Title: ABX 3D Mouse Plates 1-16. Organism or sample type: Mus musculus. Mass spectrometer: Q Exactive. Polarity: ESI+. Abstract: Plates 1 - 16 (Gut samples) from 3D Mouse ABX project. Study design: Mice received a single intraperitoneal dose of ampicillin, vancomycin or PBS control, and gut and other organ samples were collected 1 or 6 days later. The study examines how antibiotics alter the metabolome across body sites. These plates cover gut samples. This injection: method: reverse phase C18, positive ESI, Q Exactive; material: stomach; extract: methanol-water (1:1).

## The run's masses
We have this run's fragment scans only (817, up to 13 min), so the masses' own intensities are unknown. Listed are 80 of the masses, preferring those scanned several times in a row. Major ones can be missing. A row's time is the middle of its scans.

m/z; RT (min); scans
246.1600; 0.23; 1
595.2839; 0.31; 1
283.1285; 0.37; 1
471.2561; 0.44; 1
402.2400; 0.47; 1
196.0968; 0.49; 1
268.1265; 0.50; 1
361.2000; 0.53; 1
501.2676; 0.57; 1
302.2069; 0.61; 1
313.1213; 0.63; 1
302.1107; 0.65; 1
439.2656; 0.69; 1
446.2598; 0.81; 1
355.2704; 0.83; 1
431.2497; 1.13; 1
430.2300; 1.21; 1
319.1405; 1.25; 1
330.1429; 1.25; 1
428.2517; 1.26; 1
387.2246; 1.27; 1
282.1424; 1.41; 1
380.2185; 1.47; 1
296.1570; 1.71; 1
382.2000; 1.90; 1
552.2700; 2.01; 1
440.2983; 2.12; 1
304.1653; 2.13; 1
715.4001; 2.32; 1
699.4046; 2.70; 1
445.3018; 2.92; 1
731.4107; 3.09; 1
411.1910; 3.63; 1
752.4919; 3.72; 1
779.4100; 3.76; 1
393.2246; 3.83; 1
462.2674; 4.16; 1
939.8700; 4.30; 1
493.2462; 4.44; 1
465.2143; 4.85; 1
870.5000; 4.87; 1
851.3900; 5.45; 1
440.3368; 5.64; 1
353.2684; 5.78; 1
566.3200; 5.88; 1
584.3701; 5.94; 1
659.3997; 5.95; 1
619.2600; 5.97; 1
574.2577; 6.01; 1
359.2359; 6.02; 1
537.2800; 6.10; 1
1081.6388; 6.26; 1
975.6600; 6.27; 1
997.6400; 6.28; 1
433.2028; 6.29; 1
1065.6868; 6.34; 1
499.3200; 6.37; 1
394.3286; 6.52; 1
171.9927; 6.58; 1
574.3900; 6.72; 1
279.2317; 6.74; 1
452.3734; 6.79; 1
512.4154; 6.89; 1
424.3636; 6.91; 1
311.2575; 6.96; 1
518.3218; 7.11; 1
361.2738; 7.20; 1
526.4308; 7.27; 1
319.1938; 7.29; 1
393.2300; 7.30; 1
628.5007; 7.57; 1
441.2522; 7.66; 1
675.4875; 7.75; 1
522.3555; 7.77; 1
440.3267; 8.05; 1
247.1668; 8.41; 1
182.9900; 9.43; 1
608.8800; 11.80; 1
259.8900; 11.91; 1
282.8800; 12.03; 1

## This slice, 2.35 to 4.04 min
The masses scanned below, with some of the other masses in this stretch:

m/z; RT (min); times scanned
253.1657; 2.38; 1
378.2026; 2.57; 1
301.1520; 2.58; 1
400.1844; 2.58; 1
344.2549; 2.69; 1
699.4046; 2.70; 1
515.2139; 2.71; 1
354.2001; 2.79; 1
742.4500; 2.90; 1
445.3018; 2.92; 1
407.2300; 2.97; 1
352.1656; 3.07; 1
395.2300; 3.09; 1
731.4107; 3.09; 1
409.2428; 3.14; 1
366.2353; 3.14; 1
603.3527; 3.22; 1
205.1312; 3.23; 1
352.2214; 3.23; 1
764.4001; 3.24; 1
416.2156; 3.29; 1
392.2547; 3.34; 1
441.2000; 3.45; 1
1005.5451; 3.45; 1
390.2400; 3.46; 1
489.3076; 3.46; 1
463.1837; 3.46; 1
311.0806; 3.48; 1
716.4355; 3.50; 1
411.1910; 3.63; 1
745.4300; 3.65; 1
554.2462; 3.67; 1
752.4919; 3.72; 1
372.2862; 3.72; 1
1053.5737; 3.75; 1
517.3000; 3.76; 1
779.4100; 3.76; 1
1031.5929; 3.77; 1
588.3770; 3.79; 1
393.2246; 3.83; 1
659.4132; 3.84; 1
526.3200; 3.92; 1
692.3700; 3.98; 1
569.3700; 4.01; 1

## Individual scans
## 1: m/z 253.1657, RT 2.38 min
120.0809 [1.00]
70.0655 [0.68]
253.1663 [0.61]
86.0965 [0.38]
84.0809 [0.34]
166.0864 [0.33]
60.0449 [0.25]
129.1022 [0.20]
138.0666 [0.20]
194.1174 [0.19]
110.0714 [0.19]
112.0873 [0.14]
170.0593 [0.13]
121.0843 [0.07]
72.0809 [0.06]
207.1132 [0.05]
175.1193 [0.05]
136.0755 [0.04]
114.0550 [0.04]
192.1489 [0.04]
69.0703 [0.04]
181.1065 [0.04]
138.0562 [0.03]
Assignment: Tentative composition C12H21N4O2+.
Assigned peaks:
  253.1663 C12H21N4O2+ (precursor)
  207.1132 C11H15N2O2+ (CH6N2 lost)
  194.1174 C11H16NO2+ (CH5N3 lost)
  192.1489 C11H18N3+ (CH3NO2 lost)
  175.1193 C6H15N4O2+ (C6H6 lost)
  166.0864 C9H12NO2+ (C3H9N3 lost)
  138.0666 C6H8N3O+ (C6H13NO lost)
  136.0755 C8H10NO+ (C4H11N3O lost)
  129.1022 C6H13N2O+ (C6H8N2O lost)
  120.0809 C8H10N+ (C4H11N3O2 lost)
  114.0550 C5H8NO2+ (C7H13N3 lost)
  112.0873 C5H10N3+ (C7H11NO2 lost)
  110.0714 C5H8N3+ (C7H13NO2 lost)
  86.0965 C5H12N+ (C7H9N3O2 lost)
  84.0809 C5H10N+ (C7H11N3O2 lost)
  72.0809 C4H10N+ (C8H11N3O2 lost)
  70.0655 C4H8N+ (C8H13N3O2 lost)
  69.0703 C5H9+ (C7H12N4O2 lost)
  60.0449 C2H6NO+ (C10H15N3O lost)

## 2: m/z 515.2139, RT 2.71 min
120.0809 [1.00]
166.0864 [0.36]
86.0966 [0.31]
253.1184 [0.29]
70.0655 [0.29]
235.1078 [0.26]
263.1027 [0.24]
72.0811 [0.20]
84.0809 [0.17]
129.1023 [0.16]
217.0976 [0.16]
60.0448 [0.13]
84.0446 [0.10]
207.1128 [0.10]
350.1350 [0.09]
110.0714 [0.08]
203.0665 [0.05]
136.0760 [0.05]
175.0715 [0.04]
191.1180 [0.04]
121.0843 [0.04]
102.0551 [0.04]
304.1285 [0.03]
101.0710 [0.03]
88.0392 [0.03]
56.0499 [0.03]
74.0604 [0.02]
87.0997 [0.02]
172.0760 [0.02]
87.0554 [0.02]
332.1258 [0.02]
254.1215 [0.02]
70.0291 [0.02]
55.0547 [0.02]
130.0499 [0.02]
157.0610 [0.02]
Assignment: Ion C25H31N4O8+, likely [M+H]+ of C25H30N4O8; structure open. Likely class: Polypeptides.
Candidates for C25H30N4O8 [M+H]+, with the chance of each:
  NC(Cc1ccccc1)C(=O)NC(CC(=O)O)C(=O)NC(CO)C(=O)NC(Cc1ccccc1)C(=O)O (in silico) (0.20)
  something else (0.80)
Assigned peaks:
  350.1350 C16H20N3O6+ (C9H11NO2 lost)
  263.1027 C13H15N2O4+
  253.1184 C12H17N2O4+
  235.1078 C12H15N2O3+
  217.0976 C12H13N2O2+
  207.1128 C11H15N2O2+
  203.0665 C7H11N2O5+
  175.0715 C6H11N2O4+
  166.0864 C9H12NO2+
  136.0760 C8H10NO+
  129.1023 C6H13N2O+
  120.0809 C8H10N+
  110.0714 C5H8N3+
  86.0966 C5H12N+
  84.0809 C5H10N+
  84.0446 C4H6NO+
  72.0811 C4H10N+
  70.0655 C4H8N+
  60.0448 C2H6NO+

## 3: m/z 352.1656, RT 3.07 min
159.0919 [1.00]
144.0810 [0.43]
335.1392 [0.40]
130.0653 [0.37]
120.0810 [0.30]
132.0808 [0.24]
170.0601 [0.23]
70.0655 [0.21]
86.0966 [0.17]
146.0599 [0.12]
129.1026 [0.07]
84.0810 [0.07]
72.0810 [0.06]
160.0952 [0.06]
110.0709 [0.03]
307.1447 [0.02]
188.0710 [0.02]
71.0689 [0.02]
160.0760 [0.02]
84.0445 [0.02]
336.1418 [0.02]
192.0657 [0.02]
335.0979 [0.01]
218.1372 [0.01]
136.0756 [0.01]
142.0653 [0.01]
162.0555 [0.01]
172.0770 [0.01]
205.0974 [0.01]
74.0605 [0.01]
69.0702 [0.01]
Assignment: C20H21N3O3, seen as [M+H]+. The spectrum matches Trp-Phe, c1ccccc1CC(NC(=O)C(N)Cc1c[nH]c2ccccc12)C(=O)O (MSI level 2). Belongs to Organic acids and derivatives > Carboxylic acids and derivatives.
Assigned peaks:
  335.1392 C20H19N2O3+ (NH3 lost)
  307.1447 C19H19N2O2+ (CH3NO lost)
  192.0657 C10H10NO3+ (*C(=O)NC(Cc1ccccc1)C(=O)O)
  188.0710 C11H10NO2+ (C9H12N2O lost)
  170.0601 C11H8NO+ (C9H14N2O2 lost)
  160.0760 C10H10NO+ (C10H12N2O2 lost)
  159.0919 C10H11N2+ tryptophan immonium
  146.0599 C9H8NO+
  144.0810 C10H10N+
  142.0653 C10H8N+
  136.0756 C8H10NO+
  132.0808 C9H10N+ (*Cc1c[nH]c2ccccc12)
  130.0653 C9H8N+ indolylmethyl (quinolinium)
  120.0810 C8H10N+ phenylalanine immonium

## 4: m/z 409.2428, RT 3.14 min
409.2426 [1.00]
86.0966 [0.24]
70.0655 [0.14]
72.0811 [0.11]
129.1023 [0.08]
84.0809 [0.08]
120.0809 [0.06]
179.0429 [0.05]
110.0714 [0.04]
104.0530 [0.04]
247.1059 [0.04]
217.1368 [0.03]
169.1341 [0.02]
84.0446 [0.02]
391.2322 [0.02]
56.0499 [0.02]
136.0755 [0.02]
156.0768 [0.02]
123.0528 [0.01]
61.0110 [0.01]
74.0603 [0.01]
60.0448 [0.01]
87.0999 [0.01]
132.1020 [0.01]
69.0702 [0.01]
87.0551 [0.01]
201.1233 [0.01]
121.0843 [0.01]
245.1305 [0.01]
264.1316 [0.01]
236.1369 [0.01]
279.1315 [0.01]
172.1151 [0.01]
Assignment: Ion C18H34N4NaO5+, likely [M+Na]+ of C18H34N4O5; structure open. Another ion of the same compound would help confirm this.
Assigned peaks:
  409.2426 C18H34N4NaO5+ (precursor)
  391.2322 C18H32N4NaO4+ (H2O lost)
  247.1059 C11H16N2NaO3+ (C7H18N2O2 lost)
  179.0429 C6H8N2NaO3+
  169.1341 C9H17N2O+
  156.0768 C6H10N3O2+
  136.0755 C8H10NO+
  129.1023 C6H13N2O+
  123.0528 C4H8N2NaO+
  120.0809 C8H10N+
  110.0714 C5H8N3+
  86.0966 C5H12N+
  84.0809 C5H10N+
  84.0446 C4H6NO+
  74.0603 C3H8NO+
  72.0811 C4H10N+
  70.0655 C4H8N+
  60.0448 C2H6NO+
  56.0499 C3H6N+

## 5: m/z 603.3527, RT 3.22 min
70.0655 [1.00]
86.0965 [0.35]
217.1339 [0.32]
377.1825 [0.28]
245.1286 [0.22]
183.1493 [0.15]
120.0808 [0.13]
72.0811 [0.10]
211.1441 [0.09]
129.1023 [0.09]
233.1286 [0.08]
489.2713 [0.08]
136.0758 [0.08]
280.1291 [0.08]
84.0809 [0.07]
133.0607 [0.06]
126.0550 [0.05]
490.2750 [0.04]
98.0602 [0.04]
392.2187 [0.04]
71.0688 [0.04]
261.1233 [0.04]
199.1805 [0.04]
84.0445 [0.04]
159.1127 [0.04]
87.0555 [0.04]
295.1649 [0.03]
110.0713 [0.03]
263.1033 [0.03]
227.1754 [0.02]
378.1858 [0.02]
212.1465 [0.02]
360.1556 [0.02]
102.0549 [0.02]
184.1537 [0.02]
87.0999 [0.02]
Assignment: Ion C30H47N6O7+, likely [M+H]+ of C30H46N6O7; structure open. Likely class: Polypeptides.
Assigned peaks:
  489.2713 C25H37N4O6+ (C5H10N2O lost)
  392.2187 C20H30N3O5+
  377.1825 C18H25N4O5+
  280.1291 C13H18N3O4+
  261.1233 C14H17N2O3+
  245.1286 C14H17N2O2+
  233.1286 C13H17N2O2+
  217.1339 C13H17N2O+
  211.1441 C11H19N2O2+
  199.1805 C11H23N2O+
  183.1493 C10H19N2O+
  136.0758 C8H10NO+
  133.0607 C4H9N2O3+
  129.1023 C6H13N2O+
  126.0550 C6H8NO2+
  120.0808 C8H10N+
  98.0602 C5H8NO+
  86.0965 C5H12N+
  84.0809 C5H10N+
  72.0811 C4H10N+
  70.0655 C4H8N+

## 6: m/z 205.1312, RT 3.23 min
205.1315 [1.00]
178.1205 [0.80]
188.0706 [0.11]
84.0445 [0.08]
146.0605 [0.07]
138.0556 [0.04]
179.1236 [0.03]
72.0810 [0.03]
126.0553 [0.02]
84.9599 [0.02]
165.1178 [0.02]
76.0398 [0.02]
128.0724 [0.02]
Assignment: Composition C10H18N2NaO+; not identified further.
Assigned peaks:
  205.1315 C10H18N2NaO+ (precursor)
  178.1205 C9H17NNaO+ (HCN lost)
  84.0445 C4H6NO+ (C6H12NNa lost)

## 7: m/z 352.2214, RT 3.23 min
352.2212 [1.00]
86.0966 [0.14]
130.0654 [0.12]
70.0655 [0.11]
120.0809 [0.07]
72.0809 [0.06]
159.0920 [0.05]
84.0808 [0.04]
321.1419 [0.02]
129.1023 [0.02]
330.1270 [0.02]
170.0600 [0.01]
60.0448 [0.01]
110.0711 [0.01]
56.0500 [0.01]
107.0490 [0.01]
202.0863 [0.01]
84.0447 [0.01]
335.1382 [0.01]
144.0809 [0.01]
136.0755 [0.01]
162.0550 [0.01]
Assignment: Ion C16H31N3NaO4+, likely [M+Na]+ of C16H31N3O4; structure open. Likely class: Polypeptides. Another ion of the same compound would help confirm this.
Assigned peaks:
  352.2212 C16H31N3NaO4+ (precursor)
  170.0600 C11H8NO+
  162.0550 C9H8NO2+
  159.0920 C10H11N2+
  144.0809 C10H10N+
  136.0755 C8H10NO+
  130.0654 C9H8N+
  129.1023 C6H13N2O+
  120.0809 C8H10N+
  110.0711 C5H8N3+
  107.0490 C7H7O+
  86.0966 C5H12N+
  84.0808 C5H10N+
  84.0447 C4H6NO+
  72.0809 C4H10N+
  70.0655 C4H8N+
  60.0448 C2H6NO+
  56.0500 C3H6N+

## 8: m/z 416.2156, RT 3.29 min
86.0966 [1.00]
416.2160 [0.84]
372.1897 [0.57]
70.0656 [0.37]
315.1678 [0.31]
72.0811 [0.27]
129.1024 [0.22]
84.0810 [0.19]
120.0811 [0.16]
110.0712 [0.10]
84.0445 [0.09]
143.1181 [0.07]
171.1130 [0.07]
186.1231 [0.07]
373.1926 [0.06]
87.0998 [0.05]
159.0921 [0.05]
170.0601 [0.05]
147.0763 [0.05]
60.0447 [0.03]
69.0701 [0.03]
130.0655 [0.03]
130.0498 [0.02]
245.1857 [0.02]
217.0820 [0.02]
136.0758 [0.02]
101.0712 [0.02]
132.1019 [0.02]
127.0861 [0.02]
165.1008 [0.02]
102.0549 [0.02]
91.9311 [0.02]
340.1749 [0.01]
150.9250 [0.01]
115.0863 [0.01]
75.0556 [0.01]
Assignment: Ion C20H31N3NaO5+, likely [M+Na]+ of C20H31N3O5; structure open. Likely class: Polypeptides. Another ion of the same compound would help confirm this.
Assigned peaks:
  416.2160 C20H31N3NaO5+ (precursor)
  372.1897 C18H27N3NaO4+ (C2H4O lost)
  315.1678 C16H24N2NaO3+ (C4H7NO2 lost)
  186.1231 C8H16N3O2+
  171.1130 C8H15N2O2+
  170.0601 C11H8NO+
  159.0921 C10H11N2+
  147.0763 C5H11N2O3+
  143.1181 C7H15N2O+
  129.1024 C6H13N2O+
  120.0811 C8H10N+
  110.0712 C5H8N3+
  86.0966 C5H12N+
  84.0810 C5H10N+
  84.0445 C4H6NO+
  72.0811 C4H10N+
  70.0656 C4H8N+

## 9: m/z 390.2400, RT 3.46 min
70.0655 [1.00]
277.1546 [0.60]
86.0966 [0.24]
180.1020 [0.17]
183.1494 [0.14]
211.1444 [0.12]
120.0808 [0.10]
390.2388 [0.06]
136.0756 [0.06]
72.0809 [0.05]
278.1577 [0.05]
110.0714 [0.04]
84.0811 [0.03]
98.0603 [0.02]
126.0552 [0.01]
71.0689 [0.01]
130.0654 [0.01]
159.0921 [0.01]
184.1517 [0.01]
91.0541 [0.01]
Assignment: Ion C21H32N3O4+, likely [M+H]+ of C21H31N3O4; structure open.
Candidates for C21H31N3O4 [M+H]+, with the chance of each:
  COC(=O)C(Cc1ccccc1)NC(=O)C1CCCN1C(=O)C(N)CC(C)C (in silico) (0.20)
  something else (0.80)
Assigned peaks:
  390.2388 C21H32N3O4+ (precursor)
  277.1546 C15H21N2O3+ (C6H11NO lost)
  211.1444 C11H19N2O2+ (C10H13NO2 lost)
  183.1494 C10H19N2O+
  180.1020 C10H14NO2+
  136.0756 C8H10NO+
  120.0808 C8H10N+
  110.0714 C5H8N3+
  86.0966 C5H12N+
  72.0809 C4H10N+
  70.0655 C4H8N+

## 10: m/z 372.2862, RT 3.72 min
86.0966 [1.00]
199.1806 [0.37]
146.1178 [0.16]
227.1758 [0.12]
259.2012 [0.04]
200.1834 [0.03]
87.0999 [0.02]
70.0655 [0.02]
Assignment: Ion C19H38N3O4+, likely [M+H]+ of C19H37N3O4; structure open.
Assigned peaks:
  227.1758 C12H23N2O2+ (C7H15NO2 lost)
  199.1806 C11H23N2O+ (C8H15NO3 lost)
  146.1178 C7H16NO2+
  86.0966 C5H12N+

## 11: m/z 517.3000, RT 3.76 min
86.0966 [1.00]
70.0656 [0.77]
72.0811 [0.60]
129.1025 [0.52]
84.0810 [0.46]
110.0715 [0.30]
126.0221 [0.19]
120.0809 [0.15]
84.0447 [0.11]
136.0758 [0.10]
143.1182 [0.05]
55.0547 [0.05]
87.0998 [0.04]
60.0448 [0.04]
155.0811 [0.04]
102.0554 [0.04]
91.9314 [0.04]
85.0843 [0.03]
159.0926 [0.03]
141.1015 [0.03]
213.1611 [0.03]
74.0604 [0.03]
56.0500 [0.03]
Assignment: Composition C25H42N4NaO6+; not identified further. Another ion of the same compound would help confirm this.
Assigned peaks:
  143.1182 C7H15N2O+
  136.0758 C8H10NO+
  129.1025 C6H13N2O+
  120.0809 C8H10N+
  110.0715 C5H8N3+
  86.0966 C5H12N+
  84.0810 C5H10N+
  84.0447 C4H6NO+
  72.0811 C4H10N+
  70.0656 C4H8N+
  55.0547 C4H7+

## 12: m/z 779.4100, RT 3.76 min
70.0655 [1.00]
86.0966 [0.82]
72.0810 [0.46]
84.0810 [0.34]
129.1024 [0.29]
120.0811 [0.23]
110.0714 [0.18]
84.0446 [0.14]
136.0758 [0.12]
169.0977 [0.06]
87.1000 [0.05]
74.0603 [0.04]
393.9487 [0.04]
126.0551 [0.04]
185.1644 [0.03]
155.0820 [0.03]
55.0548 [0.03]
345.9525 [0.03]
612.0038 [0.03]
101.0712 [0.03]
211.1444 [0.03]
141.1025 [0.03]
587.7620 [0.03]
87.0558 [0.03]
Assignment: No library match. No confident formula. Small ions: 169.0977 C8H13N2O2+, 136.0758 C8H10NO+, 129.1024 C6H13N2O+, 120.0811 C8H10N+, 110.0714 C5H8N3+, 86.0966 C5H12N+, 84.0810 C5H10N+, 84.0446 C4H6NO+, 72.0810 C4H10N+, 70.0655 C4H8N+.

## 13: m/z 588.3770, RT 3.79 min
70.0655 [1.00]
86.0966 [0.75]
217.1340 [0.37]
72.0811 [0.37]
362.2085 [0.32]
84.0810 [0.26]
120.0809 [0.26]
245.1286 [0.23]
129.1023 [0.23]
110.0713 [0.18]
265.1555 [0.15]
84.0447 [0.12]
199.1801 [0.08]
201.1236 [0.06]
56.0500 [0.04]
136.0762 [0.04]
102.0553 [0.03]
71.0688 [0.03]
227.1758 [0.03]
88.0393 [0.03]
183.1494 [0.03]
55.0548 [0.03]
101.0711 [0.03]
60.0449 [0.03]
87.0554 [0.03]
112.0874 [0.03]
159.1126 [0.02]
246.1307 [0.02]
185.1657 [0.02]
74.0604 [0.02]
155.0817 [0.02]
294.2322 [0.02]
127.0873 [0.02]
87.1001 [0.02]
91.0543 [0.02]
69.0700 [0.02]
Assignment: Ion C31H50N5O6+, likely [M+H]+ of C31H49N5O6; structure open. Likely class: Polypeptides.
Candidates for C31H49N5O6 [M+H]+, with the chance of each:
  CC(C)CC(N)C(=O)NC(CC(C)C)C(=O)N1CCCC1C(=O)NC(Cc1ccccc1)C(=O)NC(C(=O)O)C(C)C (in silico) (0.07)
  CCC(C)C(NC(=O)C(N)CC(C)C)C(=O)N1CCCC1C(=O)NC(Cc1ccccc1)C(=O)NC(C(=O)O)C(C)C (in silico) (0.04)
  something else (0.89)
Assigned peaks:
  362.2085 C19H28N3O4+
  265.1555 C14H21N2O3+
  245.1286 C14H17N2O2+
  217.1340 C13H17N2O+
  201.1236 C9H17N2O3+
  199.1801 C11H23N2O+
  136.0762 C8H10NO+
  129.1023 C6H13N2O+
  120.0809 C8H10N+
  110.0713 C5H8N3+
  86.0966 C5H12N+
  84.0810 C5H10N+
  84.0447 C4H6NO+
  72.0811 C4H10N+
  70.0655 C4H8N+
  56.0500 C3H6N+

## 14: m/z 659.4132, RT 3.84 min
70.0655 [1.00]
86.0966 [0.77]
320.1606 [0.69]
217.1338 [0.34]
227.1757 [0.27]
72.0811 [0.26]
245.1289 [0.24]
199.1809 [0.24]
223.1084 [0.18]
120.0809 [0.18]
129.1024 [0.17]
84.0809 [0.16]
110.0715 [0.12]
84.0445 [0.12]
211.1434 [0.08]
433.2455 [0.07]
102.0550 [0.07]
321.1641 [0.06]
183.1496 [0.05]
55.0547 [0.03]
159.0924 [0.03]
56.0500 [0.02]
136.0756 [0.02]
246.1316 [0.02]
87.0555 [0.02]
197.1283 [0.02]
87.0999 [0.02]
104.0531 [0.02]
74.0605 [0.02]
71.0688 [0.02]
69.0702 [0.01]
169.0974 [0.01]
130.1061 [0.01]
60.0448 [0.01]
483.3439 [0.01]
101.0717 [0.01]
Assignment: Ion C34H55N6O7+, likely [M+H]+ of C34H54N6O7; structure open. Likely class: Polypeptides.
Assigned peaks:
  433.2455 C22H33N4O5+
  320.1606 C16H22N3O4+
  245.1289 C14H17N2O2+
  227.1757 C12H23N2O2+
  223.1084 C11H15N2O3+
  217.1338 C13H17N2O+
  199.1809 C11H23N2O+
  183.1496 C10H19N2O+
  129.1024 C6H13N2O+
  120.0809 C8H10N+
  110.0715 C5H8N3+
  102.0550 C4H8NO2+
  86.0966 C5H12N+
  84.0809 C5H10N+
  84.0445 C4H6NO+
  72.0811 C4H10N+
  70.0655 C4H8N+

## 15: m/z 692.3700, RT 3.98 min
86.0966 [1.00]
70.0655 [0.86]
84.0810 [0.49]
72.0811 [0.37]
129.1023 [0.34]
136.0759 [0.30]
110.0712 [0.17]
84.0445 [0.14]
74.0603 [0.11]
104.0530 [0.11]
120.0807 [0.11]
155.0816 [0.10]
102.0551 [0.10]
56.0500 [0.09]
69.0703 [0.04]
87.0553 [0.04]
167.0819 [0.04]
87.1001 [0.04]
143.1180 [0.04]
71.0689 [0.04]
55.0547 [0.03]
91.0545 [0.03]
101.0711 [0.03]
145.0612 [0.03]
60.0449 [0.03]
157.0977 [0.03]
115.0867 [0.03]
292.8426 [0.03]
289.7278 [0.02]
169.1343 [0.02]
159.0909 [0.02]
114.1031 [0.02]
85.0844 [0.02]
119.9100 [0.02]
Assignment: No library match. No confident formula. Small ions: 155.0816 C7H11N2O2+, 136.0759 C8H10NO+, 129.1023 C6H13N2O+, 120.0807 C8H10N+, 110.0712 C5H8N3+, 102.0551 C4H8NO2+, 86.0966 C5H12N+, 84.0810 C5H10N+, 84.0445 C4H6NO+, 74.0603 C3H8NO+, 72.0811 C4H10N+, 70.0655 C4H8N+, 56.0500 C3H6N+.

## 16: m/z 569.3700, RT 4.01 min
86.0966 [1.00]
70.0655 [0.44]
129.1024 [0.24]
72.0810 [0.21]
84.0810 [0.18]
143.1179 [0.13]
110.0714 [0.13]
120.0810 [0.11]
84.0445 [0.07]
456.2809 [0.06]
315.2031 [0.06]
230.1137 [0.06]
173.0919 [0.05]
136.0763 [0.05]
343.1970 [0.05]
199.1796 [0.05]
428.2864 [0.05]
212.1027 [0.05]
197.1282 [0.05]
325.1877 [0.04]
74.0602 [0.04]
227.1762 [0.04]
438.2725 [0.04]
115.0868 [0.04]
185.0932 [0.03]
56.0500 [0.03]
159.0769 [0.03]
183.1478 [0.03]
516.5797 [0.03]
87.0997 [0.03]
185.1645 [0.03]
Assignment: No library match. Formula candidates: C32H49N4O5+ 0.14. Small ions: 173.0919 C7H13N2O3+, 143.1179 C7H15N2O+, 136.0763 C8H10NO+, 129.1024 C6H13N2O+, 120.0810 C8H10N+, 110.0714 C5H8N3+, 86.0966 C5H12N+, 84.0810 C5H10N+, 84.0445 C4H6NO+, 72.0810 C4H10N+, 70.0655 C4H8N+.

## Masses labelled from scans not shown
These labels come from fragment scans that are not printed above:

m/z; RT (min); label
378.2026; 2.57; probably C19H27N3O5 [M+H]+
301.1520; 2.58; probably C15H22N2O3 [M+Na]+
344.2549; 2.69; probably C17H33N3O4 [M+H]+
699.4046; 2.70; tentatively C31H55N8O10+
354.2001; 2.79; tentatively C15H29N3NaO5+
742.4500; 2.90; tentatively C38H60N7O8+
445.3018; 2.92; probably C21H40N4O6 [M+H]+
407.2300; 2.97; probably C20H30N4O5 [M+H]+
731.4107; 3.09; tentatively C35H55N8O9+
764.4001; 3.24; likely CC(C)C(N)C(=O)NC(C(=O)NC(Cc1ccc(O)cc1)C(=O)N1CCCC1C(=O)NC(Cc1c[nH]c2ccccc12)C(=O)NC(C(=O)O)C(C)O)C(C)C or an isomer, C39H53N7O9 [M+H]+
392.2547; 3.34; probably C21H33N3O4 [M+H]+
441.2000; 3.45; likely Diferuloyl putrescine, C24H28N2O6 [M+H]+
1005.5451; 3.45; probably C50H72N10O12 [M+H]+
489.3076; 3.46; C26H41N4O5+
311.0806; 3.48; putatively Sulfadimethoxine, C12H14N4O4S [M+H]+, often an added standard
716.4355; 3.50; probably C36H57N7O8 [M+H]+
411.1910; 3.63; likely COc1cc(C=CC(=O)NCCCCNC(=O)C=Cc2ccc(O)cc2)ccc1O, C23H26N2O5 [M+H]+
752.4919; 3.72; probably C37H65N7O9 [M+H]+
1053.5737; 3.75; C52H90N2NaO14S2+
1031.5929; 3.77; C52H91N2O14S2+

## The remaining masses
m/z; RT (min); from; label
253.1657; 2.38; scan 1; tentatively C12H21N4O2+
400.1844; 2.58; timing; probably [M+Na]+ of the molecule that gives 378.2026 (C19H27N3O5)
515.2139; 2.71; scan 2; probably C25H30N4O8 [M+H]+
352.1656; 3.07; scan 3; putatively Trp-Phe, C20H21N3O3 [M+H]+
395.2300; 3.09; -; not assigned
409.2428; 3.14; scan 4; probably C18H34N4O5 [M+Na]+
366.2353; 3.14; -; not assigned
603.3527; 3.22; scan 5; probably C30H46N6O7 [M+H]+
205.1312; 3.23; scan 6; C10H18N2NaO+
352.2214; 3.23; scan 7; probably C16H31N3O4 [M+Na]+
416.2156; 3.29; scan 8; probably C20H31N3O5 [M+Na]+
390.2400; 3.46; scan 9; probably C21H31N3O4 [M+H]+
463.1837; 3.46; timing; probably [M+Na]+ of the molecule that gives 441.2000 (likely Diferuloyl putrescine)
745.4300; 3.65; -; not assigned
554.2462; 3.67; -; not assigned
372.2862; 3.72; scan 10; probably C19H37N3O4 [M+H]+
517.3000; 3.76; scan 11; probably C25H42N4NaO6+
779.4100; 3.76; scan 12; not assigned
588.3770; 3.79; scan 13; probably C31H49N5O6 [M+H]+
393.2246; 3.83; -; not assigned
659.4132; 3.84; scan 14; probably C34H54N6O7 [M+H]+
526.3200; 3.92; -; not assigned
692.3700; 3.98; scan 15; not assigned
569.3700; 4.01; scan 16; not assigned

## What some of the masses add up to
- At 2.57 min, 2 masses probably come from one molecule, C19H27N3O5: 378.2026 [M+H]+ and 400.1844 [M+Na]+.
- At 3.45 min, 2 masses probably come from one molecule, likely Diferuloyl putrescine (C24H28N2O6): 441.2000 [M+H]+ and 463.1837 [M+Na]+.